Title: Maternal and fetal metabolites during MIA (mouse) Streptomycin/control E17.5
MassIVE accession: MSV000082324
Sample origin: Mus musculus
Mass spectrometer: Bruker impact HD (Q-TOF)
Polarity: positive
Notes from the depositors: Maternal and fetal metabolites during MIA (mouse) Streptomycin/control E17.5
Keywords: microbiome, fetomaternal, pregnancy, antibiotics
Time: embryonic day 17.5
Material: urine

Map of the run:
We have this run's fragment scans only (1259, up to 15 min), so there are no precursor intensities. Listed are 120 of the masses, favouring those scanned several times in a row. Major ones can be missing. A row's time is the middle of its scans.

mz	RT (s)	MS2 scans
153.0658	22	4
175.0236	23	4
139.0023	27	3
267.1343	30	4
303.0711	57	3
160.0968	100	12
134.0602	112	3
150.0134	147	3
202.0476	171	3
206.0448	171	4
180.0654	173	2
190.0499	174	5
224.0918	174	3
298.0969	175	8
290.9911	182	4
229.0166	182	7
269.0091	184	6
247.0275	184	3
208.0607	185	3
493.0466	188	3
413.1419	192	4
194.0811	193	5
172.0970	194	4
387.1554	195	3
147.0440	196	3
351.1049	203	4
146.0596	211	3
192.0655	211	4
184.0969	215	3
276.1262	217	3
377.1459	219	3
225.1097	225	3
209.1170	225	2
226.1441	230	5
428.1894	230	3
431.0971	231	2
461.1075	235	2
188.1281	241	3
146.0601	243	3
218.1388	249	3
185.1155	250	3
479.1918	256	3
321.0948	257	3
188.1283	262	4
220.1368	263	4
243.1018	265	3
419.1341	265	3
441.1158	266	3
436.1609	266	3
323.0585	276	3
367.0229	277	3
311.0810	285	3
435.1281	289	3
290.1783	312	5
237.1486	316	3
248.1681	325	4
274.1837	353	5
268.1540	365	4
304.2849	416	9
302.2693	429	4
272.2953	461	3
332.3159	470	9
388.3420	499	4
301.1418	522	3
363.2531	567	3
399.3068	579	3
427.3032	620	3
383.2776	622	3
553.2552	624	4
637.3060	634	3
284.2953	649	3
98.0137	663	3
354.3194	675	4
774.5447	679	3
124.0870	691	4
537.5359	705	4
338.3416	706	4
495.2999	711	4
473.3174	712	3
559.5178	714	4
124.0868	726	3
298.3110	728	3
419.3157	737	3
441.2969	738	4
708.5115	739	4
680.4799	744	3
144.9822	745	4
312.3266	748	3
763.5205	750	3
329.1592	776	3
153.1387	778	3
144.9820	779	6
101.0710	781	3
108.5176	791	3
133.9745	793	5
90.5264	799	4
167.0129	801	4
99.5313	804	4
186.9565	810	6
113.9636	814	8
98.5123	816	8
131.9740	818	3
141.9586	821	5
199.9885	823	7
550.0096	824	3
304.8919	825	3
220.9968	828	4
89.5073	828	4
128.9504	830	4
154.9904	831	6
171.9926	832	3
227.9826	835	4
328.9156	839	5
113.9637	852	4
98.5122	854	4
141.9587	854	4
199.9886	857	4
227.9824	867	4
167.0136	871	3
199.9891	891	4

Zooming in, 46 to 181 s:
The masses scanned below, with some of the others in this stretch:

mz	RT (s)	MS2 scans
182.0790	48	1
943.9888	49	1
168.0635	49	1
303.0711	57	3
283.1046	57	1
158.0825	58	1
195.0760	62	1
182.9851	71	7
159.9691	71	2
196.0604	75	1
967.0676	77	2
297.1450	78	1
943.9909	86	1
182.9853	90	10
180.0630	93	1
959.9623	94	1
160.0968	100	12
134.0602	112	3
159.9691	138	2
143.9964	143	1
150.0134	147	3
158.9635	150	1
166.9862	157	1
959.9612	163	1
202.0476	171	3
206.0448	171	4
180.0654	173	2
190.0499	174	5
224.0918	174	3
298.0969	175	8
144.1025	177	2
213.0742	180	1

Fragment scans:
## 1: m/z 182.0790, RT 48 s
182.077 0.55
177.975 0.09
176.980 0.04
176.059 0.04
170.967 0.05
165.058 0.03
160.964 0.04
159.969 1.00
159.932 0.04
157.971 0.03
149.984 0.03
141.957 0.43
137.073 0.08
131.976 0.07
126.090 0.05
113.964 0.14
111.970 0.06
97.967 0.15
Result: Likely inorganic or metal-containing ion. Confidence 0.80.

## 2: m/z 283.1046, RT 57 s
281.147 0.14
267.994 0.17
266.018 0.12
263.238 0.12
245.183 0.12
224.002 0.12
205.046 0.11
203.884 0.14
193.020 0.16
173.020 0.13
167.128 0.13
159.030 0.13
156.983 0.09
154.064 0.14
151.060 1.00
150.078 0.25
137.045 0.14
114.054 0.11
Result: Tentative formulas, best first: C11H15N4O5+ 0.10. Mass differences fit C5H7NO3 to 154.064, C6H10O4 to 137.045.

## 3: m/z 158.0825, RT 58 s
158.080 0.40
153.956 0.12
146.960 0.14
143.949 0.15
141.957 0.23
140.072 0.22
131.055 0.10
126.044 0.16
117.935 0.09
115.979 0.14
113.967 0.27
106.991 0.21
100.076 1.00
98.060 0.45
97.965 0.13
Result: Tentative formulas, best first: C7H12NO3+ 0.75. Assuming C7H12NO3+: assigned ions: 140.072 C7H10NO2+, 100.076 C5H10NO+, 98.060 C5H8NO+. Mass differences fit H2O to 140.072.

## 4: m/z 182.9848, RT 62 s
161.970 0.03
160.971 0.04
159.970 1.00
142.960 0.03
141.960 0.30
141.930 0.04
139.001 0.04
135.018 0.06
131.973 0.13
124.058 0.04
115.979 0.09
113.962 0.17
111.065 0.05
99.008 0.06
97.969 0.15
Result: Likely inorganic or metal-containing ion. Confidence 0.80.

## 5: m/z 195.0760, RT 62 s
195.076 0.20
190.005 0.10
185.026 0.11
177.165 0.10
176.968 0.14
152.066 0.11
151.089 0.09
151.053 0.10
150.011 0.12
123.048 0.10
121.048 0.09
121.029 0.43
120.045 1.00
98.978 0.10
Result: Tentative formulas, best first: C9H11N2O3+ 0.17. Mass differences fit C2H5NO2 to 120.045.

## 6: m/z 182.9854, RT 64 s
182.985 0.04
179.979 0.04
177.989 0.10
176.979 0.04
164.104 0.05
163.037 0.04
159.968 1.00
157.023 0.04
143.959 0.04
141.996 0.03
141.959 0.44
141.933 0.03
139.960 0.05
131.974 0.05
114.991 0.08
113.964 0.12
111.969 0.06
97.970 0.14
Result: Likely inorganic or metal-containing ion. Confidence 0.80.

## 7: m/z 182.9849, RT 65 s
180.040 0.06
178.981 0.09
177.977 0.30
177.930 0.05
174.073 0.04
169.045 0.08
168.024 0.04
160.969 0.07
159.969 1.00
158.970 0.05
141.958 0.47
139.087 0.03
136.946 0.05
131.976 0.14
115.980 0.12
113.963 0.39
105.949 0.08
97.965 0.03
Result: Likely inorganic or metal-containing ion. Confidence 0.80.

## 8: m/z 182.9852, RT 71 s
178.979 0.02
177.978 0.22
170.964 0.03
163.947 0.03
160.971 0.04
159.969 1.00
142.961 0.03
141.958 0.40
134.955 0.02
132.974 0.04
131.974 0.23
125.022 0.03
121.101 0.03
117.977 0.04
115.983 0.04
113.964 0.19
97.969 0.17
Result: Likely inorganic or metal-containing ion. Confidence 0.80.

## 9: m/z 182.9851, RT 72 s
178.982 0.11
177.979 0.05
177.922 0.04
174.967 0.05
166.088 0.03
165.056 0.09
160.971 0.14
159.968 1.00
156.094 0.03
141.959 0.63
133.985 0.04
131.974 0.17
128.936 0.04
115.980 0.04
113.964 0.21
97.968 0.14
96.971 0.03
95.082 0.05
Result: Likely inorganic or metal-containing ion. Confidence 0.80.

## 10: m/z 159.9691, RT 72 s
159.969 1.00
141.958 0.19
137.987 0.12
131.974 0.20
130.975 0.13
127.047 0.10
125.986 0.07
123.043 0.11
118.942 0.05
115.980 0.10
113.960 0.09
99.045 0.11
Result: Best ion formula, uncertain: C4H2NO4S+. This scan alone may not settle the call.

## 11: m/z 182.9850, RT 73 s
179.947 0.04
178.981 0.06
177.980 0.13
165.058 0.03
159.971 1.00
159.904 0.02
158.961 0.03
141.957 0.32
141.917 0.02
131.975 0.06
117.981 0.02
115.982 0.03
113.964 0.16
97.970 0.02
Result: Likely inorganic or metal-containing ion. Confidence 0.80.

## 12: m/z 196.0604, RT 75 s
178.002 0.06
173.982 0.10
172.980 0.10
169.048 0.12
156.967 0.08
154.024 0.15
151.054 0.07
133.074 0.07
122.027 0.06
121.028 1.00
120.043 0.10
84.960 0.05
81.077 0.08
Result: Best ion formula, uncertain: C9H10NO4+. Confidence 0.89.
Fragment ions:
- 120.043 C7H6NO+ (C2H4O3 lost)
- 121.028 C7H5O2+ (C2H5NO2 lost)

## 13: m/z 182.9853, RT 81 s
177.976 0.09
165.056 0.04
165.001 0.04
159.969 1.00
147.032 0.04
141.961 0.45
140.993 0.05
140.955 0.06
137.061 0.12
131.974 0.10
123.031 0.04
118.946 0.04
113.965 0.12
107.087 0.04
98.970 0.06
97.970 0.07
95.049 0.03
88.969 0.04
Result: Likely inorganic or metal-containing ion. Confidence 0.80.

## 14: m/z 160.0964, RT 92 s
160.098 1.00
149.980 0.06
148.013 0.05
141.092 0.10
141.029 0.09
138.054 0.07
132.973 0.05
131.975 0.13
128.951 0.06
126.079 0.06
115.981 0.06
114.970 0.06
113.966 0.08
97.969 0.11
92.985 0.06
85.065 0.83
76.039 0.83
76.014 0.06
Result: C7H14NO3+; most likely C7H13NO3 as [M+H]+. No structure assigned. This scan alone may not settle the call. Confidence 0.83.
Possible structures for C7H13NO3 [M+H]+ (probability):
- Gly-C5:0, CCCCC(=O)NCC(=O)O (0.06)
- Isovalerylglycine, CC(C)CC(=O)NCC(=O)O (0.05)
- something else (0.89)
Fragment ions:
- 76.039 C2H6NO2+ (C5H8O lost)
- 85.065 C5H9O+ (C2H5NO2 lost)
- 160.098 precursor

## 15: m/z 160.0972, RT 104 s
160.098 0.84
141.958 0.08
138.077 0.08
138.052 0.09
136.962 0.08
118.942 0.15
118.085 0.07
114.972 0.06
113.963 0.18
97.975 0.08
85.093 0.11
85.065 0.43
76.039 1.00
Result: C7H14NO3+; most likely C7H13NO3 as [M+H]+. No structure assigned. Confidence 0.95. Likely class: Carboxylic acids and derivatives.
Possible structures for C7H13NO3 [M+H]+ (probability):
- Gly-C5:0, CCCCC(=O)NCC(=O)O (0.07)
- Isovalerylglycine, CC(C)CC(=O)NCC(=O)O (0.07)
- something else (0.86)
Fragment ions:
- 76.039 C2H6NO2+ (C5H8O lost)
- 85.065 C5H9O+ (C2H5NO2 lost)
- 118.085 C5H12NO2+ (C2H2O lost)
- 160.098 precursor

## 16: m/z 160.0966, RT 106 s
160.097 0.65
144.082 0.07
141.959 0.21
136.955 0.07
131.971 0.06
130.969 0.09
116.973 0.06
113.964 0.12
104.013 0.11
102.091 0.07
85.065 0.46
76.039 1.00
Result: C7H14NO3+; most likely C7H13NO3 as [M+H]+. No structure assigned. Confidence 0.97.
Possible structures for C7H13NO3 [M+H]+ (probability):
- Gly-C5:0, CCCCC(=O)NCC(=O)O (0.07)
- Isovalerylglycine, CC(C)CC(=O)NCC(=O)O (0.07)
- something else (0.86)
Fragment ions:
- 76.039 C2H6NO2+ (C5H8O lost)
- 85.065 C5H9O+ (C2H5NO2 lost)
- 102.091 C5H12NO+ (C2H2O2 lost)
- 160.097 precursor

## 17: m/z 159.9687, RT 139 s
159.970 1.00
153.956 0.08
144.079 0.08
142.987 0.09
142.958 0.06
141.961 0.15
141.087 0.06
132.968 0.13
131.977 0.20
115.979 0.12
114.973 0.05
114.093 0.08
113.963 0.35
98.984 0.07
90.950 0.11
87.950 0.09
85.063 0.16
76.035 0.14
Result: Mass differences fit CO2 to 115.979, CH2O2 to 113.963.

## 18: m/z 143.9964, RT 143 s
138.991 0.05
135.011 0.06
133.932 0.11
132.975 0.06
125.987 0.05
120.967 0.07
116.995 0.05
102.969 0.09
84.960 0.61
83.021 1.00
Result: Likely inorganic or metal-containing ion. Confidence 0.80.

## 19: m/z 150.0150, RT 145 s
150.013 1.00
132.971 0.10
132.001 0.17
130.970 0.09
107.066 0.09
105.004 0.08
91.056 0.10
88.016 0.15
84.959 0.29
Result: Likely inorganic or metal-containing ion. This scan alone may not settle the call. Confidence 0.53.

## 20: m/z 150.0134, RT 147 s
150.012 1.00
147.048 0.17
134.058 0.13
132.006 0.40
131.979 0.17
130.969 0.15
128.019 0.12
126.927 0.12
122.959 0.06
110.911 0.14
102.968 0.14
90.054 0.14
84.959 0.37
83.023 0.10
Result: No annotation.

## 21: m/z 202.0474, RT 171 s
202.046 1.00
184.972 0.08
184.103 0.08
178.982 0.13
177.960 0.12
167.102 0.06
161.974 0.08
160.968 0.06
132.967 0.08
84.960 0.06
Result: Best ion formula, uncertain: C9H9NNaO3+. This ion alone may not settle the call.

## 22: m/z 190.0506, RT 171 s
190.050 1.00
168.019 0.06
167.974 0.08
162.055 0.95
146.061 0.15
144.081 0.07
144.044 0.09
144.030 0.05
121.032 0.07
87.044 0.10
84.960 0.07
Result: C10H8NO3+; most likely C10H7NO3 as [M+H]+. No structure assigned. Confidence 0.94. Likely class: Quinolines and derivatives.
Fragment ions:
- 144.044 C9H6NO+ (CH2O2 lost)
- 146.061 C9H8NO+ (CO2 lost)
- 162.055 C9H8NO2+ (CO lost)
- 190.050 precursor

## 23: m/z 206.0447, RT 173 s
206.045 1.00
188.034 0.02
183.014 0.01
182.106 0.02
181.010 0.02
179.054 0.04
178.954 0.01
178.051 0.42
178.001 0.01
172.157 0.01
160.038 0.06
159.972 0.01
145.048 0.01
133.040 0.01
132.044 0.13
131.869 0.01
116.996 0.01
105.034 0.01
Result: C10H8NO4+; most likely C10H7NO4 as [M+H]+. No structure assigned. This scan alone may not settle the call. Confidence 0.93.
Possible structures for C10H7NO4 [M+H]+ (probability):
- xanthurenic acid, O=C(O)c1cc(O)c2cccc(O)c2n1 (0.47)
- 6-hydroxykynurenic acid, O=C(O)c1cc(=O)c2cc(O)ccc2[nH]1 (0.04)
- something else (0.49)
Fragment ions:
- 132.044 C8H6NO+ (C2H2O3 lost)
- 178.051 C9H8NO3+ (CO lost)
- 188.034 C10H6NO3+ (H2O lost)
- 206.045 precursor

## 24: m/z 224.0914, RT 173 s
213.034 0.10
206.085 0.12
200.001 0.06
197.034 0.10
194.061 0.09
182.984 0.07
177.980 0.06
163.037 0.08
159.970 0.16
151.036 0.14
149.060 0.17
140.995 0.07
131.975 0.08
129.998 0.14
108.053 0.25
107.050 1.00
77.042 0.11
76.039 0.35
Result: C11H14NO4+; most likely C11H13NO4 as [M+H]+. No structure assigned. Confidence 0.94.
Possible structures for C11H13NO4 [M+H]+ (probability):
- 2-[3-(4-hydroxyphenyl)propanoylamino]acetic acid, O=C(O)CNC(=O)CCc1ccc(O)cc1 (0.46)
- something else (0.54)
Fragment ions:
- 76.039 C2H6NO2+
- 107.050 C7H7O+
- 149.060 C9H9O2+ (C2H5NO2 lost)

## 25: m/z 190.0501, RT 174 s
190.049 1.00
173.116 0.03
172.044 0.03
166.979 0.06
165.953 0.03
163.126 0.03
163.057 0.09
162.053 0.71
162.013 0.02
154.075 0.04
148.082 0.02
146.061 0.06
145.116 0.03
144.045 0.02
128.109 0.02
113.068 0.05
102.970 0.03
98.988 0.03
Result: Ion formula C10H8NO3+; adduct and structure open. This scan alone may not settle the call.

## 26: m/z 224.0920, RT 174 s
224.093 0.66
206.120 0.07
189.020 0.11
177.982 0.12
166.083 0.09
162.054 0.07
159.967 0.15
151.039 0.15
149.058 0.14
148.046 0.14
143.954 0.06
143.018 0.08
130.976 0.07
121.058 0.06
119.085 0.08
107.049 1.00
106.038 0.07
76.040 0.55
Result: C11H14NO4+; most likely C11H13NO4 as [M+H]+. No structure assigned. Confidence 0.86.
Possible structures for C11H13NO4 [M+H]+ (probability):
- 2-[3-(4-hydroxyphenyl)propanoylamino]acetic acid, O=C(O)CNC(=O)CCc1ccc(O)cc1 (0.37)
- (2-aminoacetyl) 3-(4-hydroxyphenyl)propanoate, NCC(=O)OC(=O)CCc1ccc(O)cc1 (0.04)
- something else (0.59)
Fragment ions:
- 76.040 C2H6NO2+
- 107.049 C7H7O+
- 119.085 C9H11+
- 151.039 C8H7O3+ (C3H7NO lost)
- 162.054 C9H8NO2+ (C2H6O2 lost)
- 224.093 precursor

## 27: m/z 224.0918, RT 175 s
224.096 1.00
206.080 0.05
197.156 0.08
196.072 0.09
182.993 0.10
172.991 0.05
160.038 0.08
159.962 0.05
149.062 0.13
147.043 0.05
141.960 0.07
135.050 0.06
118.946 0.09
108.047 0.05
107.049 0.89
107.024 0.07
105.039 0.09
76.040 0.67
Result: Tentative formulas, best first: C11H14NO4+ 0.83. If right, neutral C11H13NO4, [M+H]+. Assuming C11H14NO4+: peaks explained: 147.043 C9H7O2+, 107.049 C7H7O+, 76.040 C2H6NO2+.

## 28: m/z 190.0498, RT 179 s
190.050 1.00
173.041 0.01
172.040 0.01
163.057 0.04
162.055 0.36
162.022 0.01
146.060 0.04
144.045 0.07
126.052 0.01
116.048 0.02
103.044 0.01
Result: Tentatively Kynurenic acid, O=C(O)c1cc(=O)c2ccccc2[nH]1 or a related isomer (C10H7NO3, [M+H]+). Confidence 0.53. Likely class: Quinolines and derivatives.
Possible structures for C10H7NO3 [M+H]+ (probability):
- Kynurenic acid, O=C(O)c1cc(=O)c2ccccc2[nH]1 (0.45)
- 8-hydroxy-2-quinolinecarboxylic acid, O=C(O)c1ccc2cccc(O)c2n1 (0.05)
- something else (0.50)
Fragment ions:
- 144.045 C9H6NO+ (CH2O2 lost)
- 146.060 C9H8NO+ (CO2 lost)
- 162.055 C9H8NO2+ (CO lost)
- 190.050 precursor

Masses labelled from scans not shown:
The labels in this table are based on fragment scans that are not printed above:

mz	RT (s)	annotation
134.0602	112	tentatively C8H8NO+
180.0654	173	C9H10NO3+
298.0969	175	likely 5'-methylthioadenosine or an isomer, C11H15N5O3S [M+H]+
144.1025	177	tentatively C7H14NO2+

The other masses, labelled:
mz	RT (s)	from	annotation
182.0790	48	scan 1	probably an inorganic or metal-containing ion
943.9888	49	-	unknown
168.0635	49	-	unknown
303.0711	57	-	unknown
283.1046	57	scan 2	unknown
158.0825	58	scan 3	unknown
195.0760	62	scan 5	unknown
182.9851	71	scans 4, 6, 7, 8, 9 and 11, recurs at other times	probably an inorganic or metal-containing ion (perhaps background, or a peak's tail)
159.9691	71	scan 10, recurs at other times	tentatively C4H2NO4S+ (perhaps background, or a peak's tail)
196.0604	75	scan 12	tentatively C9H10NO4+
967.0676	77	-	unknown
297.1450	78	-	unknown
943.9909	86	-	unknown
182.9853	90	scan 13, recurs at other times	probably an inorganic or metal-containing ion (perhaps background, or a peak's tail)
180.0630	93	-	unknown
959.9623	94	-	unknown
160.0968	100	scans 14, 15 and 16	probably C7H13NO3 [M+H]+
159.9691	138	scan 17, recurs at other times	unknown (perhaps background, or a peak's tail)
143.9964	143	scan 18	probably an inorganic or metal-containing ion
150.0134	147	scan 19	probably an inorganic or metal-containing ion
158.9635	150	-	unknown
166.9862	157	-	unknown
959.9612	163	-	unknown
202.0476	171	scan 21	tentatively C9H9NNaO3+
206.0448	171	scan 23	probably C10H7NO4 [M+H]+
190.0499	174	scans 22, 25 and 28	tentatively Kynurenic acid or an isomer, C10H7NO3 [M+H]+
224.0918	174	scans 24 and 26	probably C11H13NO4 [M+H]+
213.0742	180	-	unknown